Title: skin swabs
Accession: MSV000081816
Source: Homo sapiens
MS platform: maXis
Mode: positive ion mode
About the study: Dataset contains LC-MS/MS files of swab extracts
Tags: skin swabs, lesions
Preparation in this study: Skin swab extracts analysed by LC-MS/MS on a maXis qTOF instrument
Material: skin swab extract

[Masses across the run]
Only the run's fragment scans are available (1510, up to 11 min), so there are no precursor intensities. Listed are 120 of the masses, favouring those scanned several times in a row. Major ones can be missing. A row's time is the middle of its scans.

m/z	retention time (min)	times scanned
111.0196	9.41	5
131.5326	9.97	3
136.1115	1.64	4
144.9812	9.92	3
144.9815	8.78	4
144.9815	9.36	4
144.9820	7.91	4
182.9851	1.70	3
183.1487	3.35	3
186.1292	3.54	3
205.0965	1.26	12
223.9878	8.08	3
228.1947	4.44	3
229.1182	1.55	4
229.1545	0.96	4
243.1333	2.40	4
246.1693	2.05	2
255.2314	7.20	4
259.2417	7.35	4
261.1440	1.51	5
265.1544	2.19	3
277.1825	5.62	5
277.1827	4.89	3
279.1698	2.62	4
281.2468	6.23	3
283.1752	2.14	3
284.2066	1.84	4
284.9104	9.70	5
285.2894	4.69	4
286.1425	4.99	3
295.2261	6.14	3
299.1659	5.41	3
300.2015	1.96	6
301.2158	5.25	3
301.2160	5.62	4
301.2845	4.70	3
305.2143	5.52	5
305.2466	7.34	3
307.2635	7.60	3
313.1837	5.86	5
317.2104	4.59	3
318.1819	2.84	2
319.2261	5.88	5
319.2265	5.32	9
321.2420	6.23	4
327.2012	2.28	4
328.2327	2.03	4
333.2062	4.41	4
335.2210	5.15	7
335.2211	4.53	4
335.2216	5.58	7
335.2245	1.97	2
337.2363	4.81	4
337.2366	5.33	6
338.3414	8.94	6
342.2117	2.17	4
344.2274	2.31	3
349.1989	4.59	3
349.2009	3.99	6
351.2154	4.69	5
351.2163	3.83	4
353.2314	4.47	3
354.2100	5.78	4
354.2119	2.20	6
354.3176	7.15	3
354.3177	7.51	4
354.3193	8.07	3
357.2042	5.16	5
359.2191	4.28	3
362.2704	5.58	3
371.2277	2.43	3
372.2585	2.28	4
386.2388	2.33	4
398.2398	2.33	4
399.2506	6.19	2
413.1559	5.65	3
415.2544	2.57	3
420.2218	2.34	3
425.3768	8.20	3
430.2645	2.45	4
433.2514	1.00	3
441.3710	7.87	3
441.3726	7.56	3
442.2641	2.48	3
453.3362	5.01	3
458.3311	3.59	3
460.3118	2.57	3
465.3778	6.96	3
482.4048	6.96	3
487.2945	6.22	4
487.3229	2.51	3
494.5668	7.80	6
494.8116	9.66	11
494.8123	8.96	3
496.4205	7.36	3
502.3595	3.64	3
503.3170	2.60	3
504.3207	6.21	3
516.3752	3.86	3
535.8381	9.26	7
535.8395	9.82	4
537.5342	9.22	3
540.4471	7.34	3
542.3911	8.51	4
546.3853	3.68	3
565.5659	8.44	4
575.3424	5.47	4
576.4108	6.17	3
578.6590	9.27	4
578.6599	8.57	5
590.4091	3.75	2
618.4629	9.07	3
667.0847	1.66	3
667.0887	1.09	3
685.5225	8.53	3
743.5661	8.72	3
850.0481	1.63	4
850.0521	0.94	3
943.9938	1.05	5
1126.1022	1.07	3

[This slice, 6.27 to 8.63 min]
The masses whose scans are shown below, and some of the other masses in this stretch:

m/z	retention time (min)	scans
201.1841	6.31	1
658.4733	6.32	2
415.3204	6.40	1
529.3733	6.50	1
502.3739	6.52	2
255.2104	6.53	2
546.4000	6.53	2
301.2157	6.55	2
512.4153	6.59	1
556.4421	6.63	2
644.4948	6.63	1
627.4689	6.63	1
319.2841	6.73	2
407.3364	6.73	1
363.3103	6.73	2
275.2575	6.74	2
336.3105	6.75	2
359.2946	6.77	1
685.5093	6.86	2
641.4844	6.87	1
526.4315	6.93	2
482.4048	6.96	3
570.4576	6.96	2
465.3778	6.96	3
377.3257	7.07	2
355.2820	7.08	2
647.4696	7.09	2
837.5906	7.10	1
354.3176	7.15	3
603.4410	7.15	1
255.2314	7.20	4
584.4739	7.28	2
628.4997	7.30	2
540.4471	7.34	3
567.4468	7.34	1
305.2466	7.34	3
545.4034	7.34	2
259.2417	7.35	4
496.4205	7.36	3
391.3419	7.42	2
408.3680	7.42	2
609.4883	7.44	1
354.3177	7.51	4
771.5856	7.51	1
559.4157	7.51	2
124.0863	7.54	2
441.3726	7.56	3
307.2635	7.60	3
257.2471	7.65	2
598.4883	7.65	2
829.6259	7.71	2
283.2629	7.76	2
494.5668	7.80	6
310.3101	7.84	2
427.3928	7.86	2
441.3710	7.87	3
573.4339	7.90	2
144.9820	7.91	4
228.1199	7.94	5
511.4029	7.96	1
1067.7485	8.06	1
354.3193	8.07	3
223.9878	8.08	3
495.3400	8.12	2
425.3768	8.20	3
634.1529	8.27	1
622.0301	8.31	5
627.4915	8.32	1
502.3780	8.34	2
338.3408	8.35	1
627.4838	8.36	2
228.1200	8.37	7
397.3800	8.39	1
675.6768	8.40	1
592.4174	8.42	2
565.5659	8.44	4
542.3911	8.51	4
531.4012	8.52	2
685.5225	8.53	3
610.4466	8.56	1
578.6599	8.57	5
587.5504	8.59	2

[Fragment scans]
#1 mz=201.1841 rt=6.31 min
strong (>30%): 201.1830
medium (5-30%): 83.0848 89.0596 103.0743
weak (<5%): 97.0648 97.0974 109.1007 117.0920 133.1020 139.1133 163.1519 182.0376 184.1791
The ion is C12H25O2+. (p = 1.00). Likely class: Fatty Acyls.
Fragment ions:
  201.1830: precursor
  139.1133: C9H15O+
  117.0920: C6H13O2+ (loss of C6H12)
  109.1007: C8H13+
  103.0743: C5H11O2+ (loss of C7H14)
  97.0648: C6H9O+
  83.0848: C6H11+

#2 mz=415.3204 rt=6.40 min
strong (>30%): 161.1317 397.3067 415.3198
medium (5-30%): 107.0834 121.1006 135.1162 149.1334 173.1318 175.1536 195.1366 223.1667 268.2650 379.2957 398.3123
The ion is C27H43O3+. (p = 0.92).
Fragment ions:
  415.3198: precursor
  397.3067: C27H41O2+ (loss of H2O)
  379.2957: C27H39O+ (loss of 2 H2O)
  223.1667: C14H23O2+
  195.1366: C12H19O2+
  173.1318: C13H17+
  161.1317: C12H17+
  149.1334: C11H17+
  135.1162: C10H15+
  121.1006: C9H13+

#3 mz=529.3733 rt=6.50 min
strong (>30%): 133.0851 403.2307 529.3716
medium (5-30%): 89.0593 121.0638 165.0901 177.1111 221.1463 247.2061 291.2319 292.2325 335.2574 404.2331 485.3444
Ion C29H53O8+, likely [M+H]+ of C29H52O8; structure open. (p = 0.91).
Structure candidates for C29H52O8 [M+H]+, most likely first:
  CCCCCCC(C)(C)c1ccc(OCCOCCOCCOCCOCCOCCOCCO)cc1: 0.09
  CCCCCCCCCc1ccc(OCCOCCOCCOCCOCCOCCOCCO)cc1: 0.08
  not listed: 0.83
Fragment ions:
  529.3716: precursor
  485.3444: C27H49O7+ (loss of C2H4O)
  403.2307: C20H35O8+
  335.2574: C21H35O3+
  291.2319: C19H31O2+
  247.2061: C17H27O+
  165.0901: C10H13O2+
  121.0638: C8H9O+

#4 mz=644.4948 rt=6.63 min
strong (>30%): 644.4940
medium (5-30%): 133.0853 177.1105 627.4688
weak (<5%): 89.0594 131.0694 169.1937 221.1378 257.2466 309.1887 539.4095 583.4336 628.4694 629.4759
[M+NH4]+ of C32H66O11; a weak lead is CCCCCCCCCCCCOCCOCCOCCOCCOCCOCCOCCOCCOCCOCCO or something close to it. (p = 0.51).
Structure candidates for C32H66O11 [M+NH4]+, most likely first:
  CCCCCCCCCCCCOCCOCCOCCOCCOCCOCCOCCOCCOCCOCCO: 0.35
  CCCCCCCCCCCCC(O)COCCOCCOCCOCCOCCOCCOCCOCCOCCO: 0.04
  not listed: 0.61
Fragment ions:
  644.4940: precursor
  627.4688: C32H67O11+ (loss of NH3)
  539.4095: C28H59O9+
  309.1887: C14H29O7+
  257.2466: C16H33O2+
  221.1378: C10H21O5+
  177.1105: C8H17O4+
  169.1937: C12H25+
  133.0853: C6H13O3+
  131.0694: C6H11O3+
  89.0594: C4H9O2+

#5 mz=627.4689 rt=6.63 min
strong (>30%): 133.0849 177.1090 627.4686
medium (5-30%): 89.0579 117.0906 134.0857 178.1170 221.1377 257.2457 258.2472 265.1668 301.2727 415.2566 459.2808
Appears at about the same time as scan 4, and the two masses fit one molecule, C32H66O11, as [M+NH4]+ there and [M+H]+ here. The ion is then C32H67O11+.
Structure candidates for C32H66O11 [M+H]+, most likely first:
  CCCCCCCCCCCCOCCOCCOCCOCCOCCOCCOCCOCCOCCOCCO: 0.46
  not listed: 0.54
Fragment ions:
  627.4686: precursor
  459.2808: C20H43O11+
  415.2566: C18H39O10+
  301.2727: C18H37O3+
  265.1668: C12H25O6+
  257.2457: C16H33O2+
  221.1377: C10H21O5+
  133.0849: C6H13O3+
  117.0906: C6H13O2+
  89.0579: C4H9O2+

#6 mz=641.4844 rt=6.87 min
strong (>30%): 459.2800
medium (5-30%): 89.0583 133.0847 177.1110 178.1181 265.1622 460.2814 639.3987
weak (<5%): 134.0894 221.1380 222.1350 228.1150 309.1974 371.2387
Ion C33H69O11+, likely [M+H]+ of C33H68O11; structure open. (p = 0.91). Likely class: Organooxygen compounds.
Structure candidates for C33H68O11 [M+H]+, most likely first:
  CCCCCCCCCCCC(C)OCCOCCOCCOCCOCCOCCOCCOCCOCCOCCO: 0.24
  C13-Alcohol-10-ethoxylate, CCCCCCCCCCCCCOCCOCCOCCOCCOCCOCCOCCOCCOCCOCCO: 0.04
  not listed: 0.72
Fragment ions:
  459.2800: C20H43O11+
  265.1622: C12H25O6+
  221.1380: C10H21O5+
  177.1110: C8H17O4+
  133.0847: C6H13O3+
  89.0583: C4H9O2+

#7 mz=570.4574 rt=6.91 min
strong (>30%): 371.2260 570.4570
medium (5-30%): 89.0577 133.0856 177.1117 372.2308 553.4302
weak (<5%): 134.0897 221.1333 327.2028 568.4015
Ion C29H64NO9+, likely [M+NH4]+ of C29H60O9; structure open. (p = 0.91).
Structure candidates for C29H60O9 [M+NH4]+, most likely first:
  CCCCCCCCCCCC(C)OCCOCCOCCOCCOCCOCCOCCOCCO: 0.23
  CCCCCCCCCCCCCOCCOCCOCCOCCOCCOCCOCCOCCO: 0.06
  CCCCCCC(CCCCCC)OCCOCCOCCOCCOCCOCCOCCOCCO (in silico): 0.03
  not listed: 0.68
Fragment ions:
  570.4570: precursor
  553.4302: C29H61O9+ (loss of NH3)
  371.2260: C16H35O9+
  327.2028: C14H31O8+
  221.1333: C17H17+
  177.1117: C8H17O4+
  133.0856: C6H13O3+
  89.0577: C4H9O2+

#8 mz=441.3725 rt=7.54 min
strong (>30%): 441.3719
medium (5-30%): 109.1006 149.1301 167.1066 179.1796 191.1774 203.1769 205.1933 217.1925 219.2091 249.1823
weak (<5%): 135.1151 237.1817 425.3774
The ion is C30H49O2+. (p = 1.00).
Fragment ions:
  441.3719: precursor
  249.1823: C16H25O2+
  237.1817: C15H25O2+
  219.2091: C16H27+
  217.1925: C16H25+
  205.1933: C15H25+
  203.1769: C15H23+
  191.1774: C14H23+
  179.1796: C13H23+
  167.1066: C10H15O2+
  135.1151: C10H15+
  109.1006: C8H13+

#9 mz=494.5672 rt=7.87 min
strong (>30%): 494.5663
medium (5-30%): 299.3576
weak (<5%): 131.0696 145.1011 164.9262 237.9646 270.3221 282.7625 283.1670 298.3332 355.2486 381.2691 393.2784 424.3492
Ion formula probably C34H72N+. A better scan would help confirm this.

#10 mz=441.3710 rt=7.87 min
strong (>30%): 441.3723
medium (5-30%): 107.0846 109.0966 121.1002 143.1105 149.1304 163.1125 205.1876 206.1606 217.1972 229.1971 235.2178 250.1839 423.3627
The ion is C30H49O2+.

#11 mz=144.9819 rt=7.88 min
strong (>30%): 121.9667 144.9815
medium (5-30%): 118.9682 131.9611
Ion formula probably C5H2N2NaS+. A better scan would help confirm this.

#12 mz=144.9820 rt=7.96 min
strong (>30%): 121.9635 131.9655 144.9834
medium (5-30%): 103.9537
Reads as inorganic or metal-containing ion. (p = 0.80)

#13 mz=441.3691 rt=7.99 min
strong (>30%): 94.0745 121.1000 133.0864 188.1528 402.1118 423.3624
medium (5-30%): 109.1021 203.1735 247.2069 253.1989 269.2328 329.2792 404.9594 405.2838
Fragments with one fitting formula: 109.1021 C8H13+.

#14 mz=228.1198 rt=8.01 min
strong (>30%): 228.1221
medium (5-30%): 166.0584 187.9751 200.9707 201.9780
The ion is C9H19NNaO4+. Another ion of the same compound would help confirm this.

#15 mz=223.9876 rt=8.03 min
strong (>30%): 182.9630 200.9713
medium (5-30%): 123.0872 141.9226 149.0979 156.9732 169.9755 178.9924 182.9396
Reads as inorganic or metal-containing ion. A better scan would help confirm this. (p = 0.76)

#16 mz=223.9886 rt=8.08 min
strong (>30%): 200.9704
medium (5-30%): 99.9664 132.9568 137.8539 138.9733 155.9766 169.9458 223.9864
Reads as inorganic or metal-containing ion. A better scan would help confirm this. (p = 0.77)

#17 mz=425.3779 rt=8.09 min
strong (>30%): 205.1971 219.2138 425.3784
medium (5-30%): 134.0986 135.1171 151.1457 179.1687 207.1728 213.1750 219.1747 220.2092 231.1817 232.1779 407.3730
Ion formula probably C30H49O+.

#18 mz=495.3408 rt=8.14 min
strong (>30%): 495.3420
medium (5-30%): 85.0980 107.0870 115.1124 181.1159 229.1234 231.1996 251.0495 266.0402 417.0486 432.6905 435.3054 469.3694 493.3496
Ion formula probably C30H48NaO4+. Another ion of the same compound would help confirm this.

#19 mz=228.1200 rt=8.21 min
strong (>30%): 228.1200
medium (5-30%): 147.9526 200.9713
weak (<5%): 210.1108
The ion is C9H19NNaO4+. Another ion of the same compound would help confirm this.

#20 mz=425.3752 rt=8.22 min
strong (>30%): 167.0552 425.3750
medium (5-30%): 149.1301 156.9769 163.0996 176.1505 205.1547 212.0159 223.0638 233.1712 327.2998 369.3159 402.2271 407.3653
Ion formula probably C30H49O+. A better scan would help confirm this. Much of the strong signal is not assigned to this ion.

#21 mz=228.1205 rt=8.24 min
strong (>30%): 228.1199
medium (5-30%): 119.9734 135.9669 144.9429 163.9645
The ion is C9H19NNaO4+. Another ion of the same compound would help confirm this.

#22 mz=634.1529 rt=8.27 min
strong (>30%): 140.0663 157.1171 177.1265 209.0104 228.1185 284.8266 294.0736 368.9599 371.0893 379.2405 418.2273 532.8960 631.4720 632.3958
Ion formula probably C27H30NaO16+. What was isolated is the M+1 isotope of that ion.

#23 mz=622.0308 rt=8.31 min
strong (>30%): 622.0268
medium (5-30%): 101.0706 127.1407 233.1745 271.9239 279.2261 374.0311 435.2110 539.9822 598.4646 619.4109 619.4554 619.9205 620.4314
Fragments with one fitting formula: 101.0706 C4H9N2O+.

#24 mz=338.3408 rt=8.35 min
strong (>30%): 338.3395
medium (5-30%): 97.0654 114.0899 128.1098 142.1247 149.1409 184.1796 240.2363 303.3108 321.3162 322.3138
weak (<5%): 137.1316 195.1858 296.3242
A weak lead: FA 22:1 amide, C22H43NO, [M+H]+.

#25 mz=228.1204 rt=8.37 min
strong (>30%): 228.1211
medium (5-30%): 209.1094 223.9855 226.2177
The ion is C9H19NNaO4+. Another ion of the same compound would help confirm this.

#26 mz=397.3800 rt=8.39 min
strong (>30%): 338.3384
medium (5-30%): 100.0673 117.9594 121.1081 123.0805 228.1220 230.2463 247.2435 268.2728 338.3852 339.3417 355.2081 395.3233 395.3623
Candidate ion formulas, none certain: C24H49N2O2+, score 0.11.

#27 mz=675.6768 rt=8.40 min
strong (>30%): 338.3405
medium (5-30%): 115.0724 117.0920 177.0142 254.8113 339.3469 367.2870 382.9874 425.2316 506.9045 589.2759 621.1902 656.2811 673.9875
Comes out with scan 24, and the two masses fit one molecule, C22H43NO, as [M+H]+ there and [2M+H]+ here. So this ion is probably C44H87N2O2+.

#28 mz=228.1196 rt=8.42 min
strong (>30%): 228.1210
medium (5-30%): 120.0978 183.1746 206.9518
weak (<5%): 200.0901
Ion formula probably C9H19NNaO4+. Another ion of the same compound would help confirm this.

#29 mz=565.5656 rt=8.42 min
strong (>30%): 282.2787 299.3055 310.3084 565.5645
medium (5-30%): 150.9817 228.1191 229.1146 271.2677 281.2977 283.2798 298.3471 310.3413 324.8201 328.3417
Ion formula probably C36H73N2O2+. (p = 0.58).
Structure candidates for C36H72N2O2 [M+H]+, most likely first:
  N-[2-(hexadecanoylamino)ethyl]octadecanamide, CCCCCCCCCCCCCCCCCC(=O)NCCNC(=O)CCCCCCCCCCCCCCC: 0.29
  N-[4-(hexadecanoylamino)butyl]hexadecanamide, CCCCCCCCCCCCCCCC(=O)NCCCCNC(=O)CCCCCCCCCCCCCCC: 0.04
  not listed: 0.67
Fragment ions:
  565.5645: precursor
  310.3084: C20H40NO+
  299.3055: C18H39N2O+
  298.3471: C20H44N+
  282.2787: C18H36NO+
  281.2977: C18H37N2+

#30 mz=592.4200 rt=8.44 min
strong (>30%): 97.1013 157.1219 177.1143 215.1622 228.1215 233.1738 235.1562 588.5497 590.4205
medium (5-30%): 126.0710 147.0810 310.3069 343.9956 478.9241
Fragments with one fitting formula: 97.1013 C7H13+. Candidate ion formulas, none certain: C34H58NO7+, score 0.28.

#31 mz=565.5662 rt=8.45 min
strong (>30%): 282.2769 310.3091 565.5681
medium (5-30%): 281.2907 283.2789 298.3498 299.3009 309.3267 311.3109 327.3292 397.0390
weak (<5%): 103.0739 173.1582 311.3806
[M+H]+ of C36H72N2O2; a weak lead is N-[2-(hexadecanoylamino)ethyl]octadecanamide, CCCCCCCCCCCCCCCCCC(=O)NCCNC(=O)CCCCCCCCCCCCCCC or something close to it. A better scan would help confirm this. (p = 0.69).
Fragment ions:
  565.5681: precursor
  327.3292: C21H43O2+
  310.3091: C20H40NO+
  309.3267: C20H41N2+
  298.3498: C20H44N+
  282.2769: C18H36NO+
  103.0739: C5H11O2+

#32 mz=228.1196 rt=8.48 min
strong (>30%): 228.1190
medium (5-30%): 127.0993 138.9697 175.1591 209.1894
The ion is C9H19NNaO4+. Another ion of the same compound would help confirm this.

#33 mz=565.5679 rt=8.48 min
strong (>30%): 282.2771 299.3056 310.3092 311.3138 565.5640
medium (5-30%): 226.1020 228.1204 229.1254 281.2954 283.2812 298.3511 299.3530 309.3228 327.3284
Likely N-[2-(hexadecanoylamino)ethyl]octadecanamide, CCCCCCCCCCCCCCCCCC(=O)NCCNC(=O)CCCCCCCCCCCCCCC or a close isomer (C36H72N2O2, [M+H]+). (p = 0.70).
Fragment ions:
  565.5640: precursor
  327.3284: C21H43O2+
  310.3092: C20H40NO+
  309.3228: C20H41N2+
  299.3056: C18H39N2O+
  282.2771: C18H36NO+
  281.2954: C18H37N2+

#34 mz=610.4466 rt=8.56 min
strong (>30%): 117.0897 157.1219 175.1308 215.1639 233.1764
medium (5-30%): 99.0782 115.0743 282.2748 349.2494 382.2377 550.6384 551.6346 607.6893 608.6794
Candidate ion formulas, none certain: C38H60NO5+, score 0.33.

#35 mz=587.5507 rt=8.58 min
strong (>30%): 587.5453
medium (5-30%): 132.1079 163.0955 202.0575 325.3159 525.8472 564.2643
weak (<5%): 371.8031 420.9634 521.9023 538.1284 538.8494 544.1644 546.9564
The ion is C36H72N2NaO2+. Another ion of the same compound would help confirm this.

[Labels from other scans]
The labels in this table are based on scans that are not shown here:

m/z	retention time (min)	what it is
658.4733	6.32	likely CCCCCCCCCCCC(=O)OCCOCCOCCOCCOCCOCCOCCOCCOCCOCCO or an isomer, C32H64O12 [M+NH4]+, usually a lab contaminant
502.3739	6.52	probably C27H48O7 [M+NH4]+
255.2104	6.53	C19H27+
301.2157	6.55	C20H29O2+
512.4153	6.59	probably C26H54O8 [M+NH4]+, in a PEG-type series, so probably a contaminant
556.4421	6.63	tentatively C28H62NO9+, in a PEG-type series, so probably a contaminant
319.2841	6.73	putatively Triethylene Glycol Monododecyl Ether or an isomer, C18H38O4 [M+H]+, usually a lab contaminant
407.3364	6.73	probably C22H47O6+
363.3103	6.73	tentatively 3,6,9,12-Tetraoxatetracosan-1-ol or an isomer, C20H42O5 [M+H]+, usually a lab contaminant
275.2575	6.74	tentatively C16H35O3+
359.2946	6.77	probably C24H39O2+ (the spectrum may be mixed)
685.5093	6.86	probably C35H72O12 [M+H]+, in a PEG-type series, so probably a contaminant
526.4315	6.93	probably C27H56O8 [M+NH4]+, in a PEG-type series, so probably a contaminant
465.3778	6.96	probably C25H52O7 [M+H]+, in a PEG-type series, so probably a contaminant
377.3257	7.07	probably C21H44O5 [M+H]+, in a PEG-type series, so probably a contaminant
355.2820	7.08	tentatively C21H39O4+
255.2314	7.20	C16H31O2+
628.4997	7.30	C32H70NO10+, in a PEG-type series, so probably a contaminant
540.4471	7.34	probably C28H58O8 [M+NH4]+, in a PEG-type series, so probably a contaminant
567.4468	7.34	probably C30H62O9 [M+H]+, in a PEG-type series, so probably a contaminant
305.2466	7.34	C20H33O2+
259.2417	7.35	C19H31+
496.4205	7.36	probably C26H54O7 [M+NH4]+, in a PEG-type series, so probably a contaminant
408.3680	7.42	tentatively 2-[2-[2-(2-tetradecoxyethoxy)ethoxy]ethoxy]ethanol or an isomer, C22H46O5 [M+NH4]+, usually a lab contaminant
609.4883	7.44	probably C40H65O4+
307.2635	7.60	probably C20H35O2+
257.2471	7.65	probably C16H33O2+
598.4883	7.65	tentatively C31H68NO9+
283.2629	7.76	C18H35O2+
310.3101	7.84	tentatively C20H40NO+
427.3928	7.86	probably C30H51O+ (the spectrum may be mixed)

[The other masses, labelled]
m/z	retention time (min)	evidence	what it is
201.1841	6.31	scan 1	C12H25O2+
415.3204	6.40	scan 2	C27H43O3+
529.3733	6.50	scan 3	probably C29H52O8 [M+H]+
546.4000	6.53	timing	probably [M+NH4]+ of the molecule that gives 529.3733 (C29H52O8)
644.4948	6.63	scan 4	tentatively CCCCCCCCCCCCOCCOCCOCCOCCOCCOCCOCCOCCOCCOCCO or an isomer, C32H66O11 [M+NH4]+, usually a lab contaminant
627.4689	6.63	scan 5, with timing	probably [M+H]+ of the molecule that gives 644.4948 (tentatively CCCCCCCCCCCCOCCOCCOCCOCCOCCOCCOCCOCCOCCOCCO or an isomer), usually a lab contaminant
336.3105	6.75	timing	probably [M+NH4]+ of the molecule that gives 319.2841 (putatively Triethylene Glycol Monododecyl Ether or an isomer), usually a lab contaminant
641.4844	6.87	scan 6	probably C33H68O11 [M+H]+, in a PEG-type series, so probably a contaminant
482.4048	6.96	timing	probably [M+NH4]+ of the molecule that gives 465.3778 (C25H52O7), in a PEG-type series, so probably a contaminant
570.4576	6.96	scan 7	probably C29H60O9 [M+NH4]+, in a PEG-type series, so probably a contaminant
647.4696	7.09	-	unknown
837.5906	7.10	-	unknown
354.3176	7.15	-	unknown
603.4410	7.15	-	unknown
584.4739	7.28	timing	probably [M+NH4]+ of the molecule that gives 567.4468 (C30H62O9), in a PEG-type series, so probably a contaminant
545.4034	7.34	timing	probably [M+Na]+ of the molecule that gives 540.4471 (C28H58O8), in a PEG-type series, so probably a contaminant
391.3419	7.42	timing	probably [M+H]+ of the molecule that gives 408.3680 (C22H46O5), usually a lab contaminant
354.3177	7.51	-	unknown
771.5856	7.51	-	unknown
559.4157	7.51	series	likely a PEG-type polymer or detergent, in a series 44.026 Da apart in neutral mass
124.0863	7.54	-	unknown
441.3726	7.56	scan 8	C30H49O2+
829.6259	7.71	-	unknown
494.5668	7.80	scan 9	tentatively C34H72N+
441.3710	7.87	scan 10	probably C30H49O2+
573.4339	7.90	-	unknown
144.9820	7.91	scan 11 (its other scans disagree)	tentatively C5H2N2NaS+
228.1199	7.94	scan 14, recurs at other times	probably C9H19NNaO4+ (perhaps background, or a peak's tail)
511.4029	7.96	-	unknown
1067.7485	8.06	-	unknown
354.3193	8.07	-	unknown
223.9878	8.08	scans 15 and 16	probably an inorganic or metal-containing ion
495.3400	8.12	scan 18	tentatively C30H48NaO4+
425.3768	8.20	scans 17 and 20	tentatively C30H49O+
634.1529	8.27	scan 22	perhaps an isotope peak of C27H30NaO16+
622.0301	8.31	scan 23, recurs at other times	unknown (perhaps background, or a peak's tail)
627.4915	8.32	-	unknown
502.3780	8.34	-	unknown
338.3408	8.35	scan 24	tentatively FA 22:1 amide, C22H43NO [M+H]+, usually a lab contaminant
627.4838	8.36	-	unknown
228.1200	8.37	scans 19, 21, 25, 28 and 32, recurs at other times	probably C9H19NNaO4+ (perhaps background, or a peak's tail)
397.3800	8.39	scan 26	unknown
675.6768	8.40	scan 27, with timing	probably [2M+H]+ of the molecule that gives 338.3408 (tentatively FA 22:1 amide), usually a lab contaminant
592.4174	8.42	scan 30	unknown
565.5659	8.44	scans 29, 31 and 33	likely N-[2-(hexadecanoylamino)ethyl]octadecanamide or an isomer, C36H72N2O2 [M+H]+, usually a lab contaminant
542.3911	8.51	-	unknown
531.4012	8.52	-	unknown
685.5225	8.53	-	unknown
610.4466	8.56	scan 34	unknown
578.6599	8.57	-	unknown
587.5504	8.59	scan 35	probably C36H72N2NaO2+

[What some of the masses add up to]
- At 6.50 min, 2 masses probably come from one molecule, C29H52O8: 529.3733 [M+H]+ and 546.4000 [M+NH4]+.
- At 6.63 min, 2 masses probably come from one molecule, tentatively CCCCCCCCCCCCOCCOCCOCCOCCOCCOCCOCCOCCOCCOCCO or an isomer (C32H66O11), usually a lab contaminant: 644.4948 [M+NH4]+ and 627.4689 [M+H]+.
- At 6.73 min, 2 masses probably come from one molecule, putatively Triethylene Glycol Monododecyl Ether or an isomer (C18H38O4), usually a lab contaminant: 319.2841 [M+H]+ and 336.3105 [M+NH4]+.
- At 6.96 min, 2 masses probably come from one molecule, C25H52O7, in a PEG-type series, so probably a contaminant: 465.3778 [M+H]+ and 482.4048 [M+NH4]+.
- At 7.34 min, 2 masses probably come from one molecule, C28H58O8, in a PEG-type series, so probably a contaminant: 540.4471 [M+NH4]+ and 545.4034 [M+Na]+.
- At 7.34 min, 2 masses probably come from one molecule, C30H62O9, in a PEG-type series, so probably a contaminant: 567.4468 [M+H]+ and 584.4739 [M+NH4]+.
- At 7.42 min, 2 masses probably come from one molecule, tentatively 2-[2-[2-(2-tetradecoxyethoxy)ethoxy]ethoxy]ethanol or an isomer (C22H46O5), usually a lab contaminant: 408.3680 [M+NH4]+ and 391.3419 [M+H]+.
- At 8.35 min, 2 masses probably come from one molecule, tentatively FA 22:1 amide (C22H43NO), usually a lab contaminant: 338.3408 [M+H]+ and 675.6768 [2M+H]+.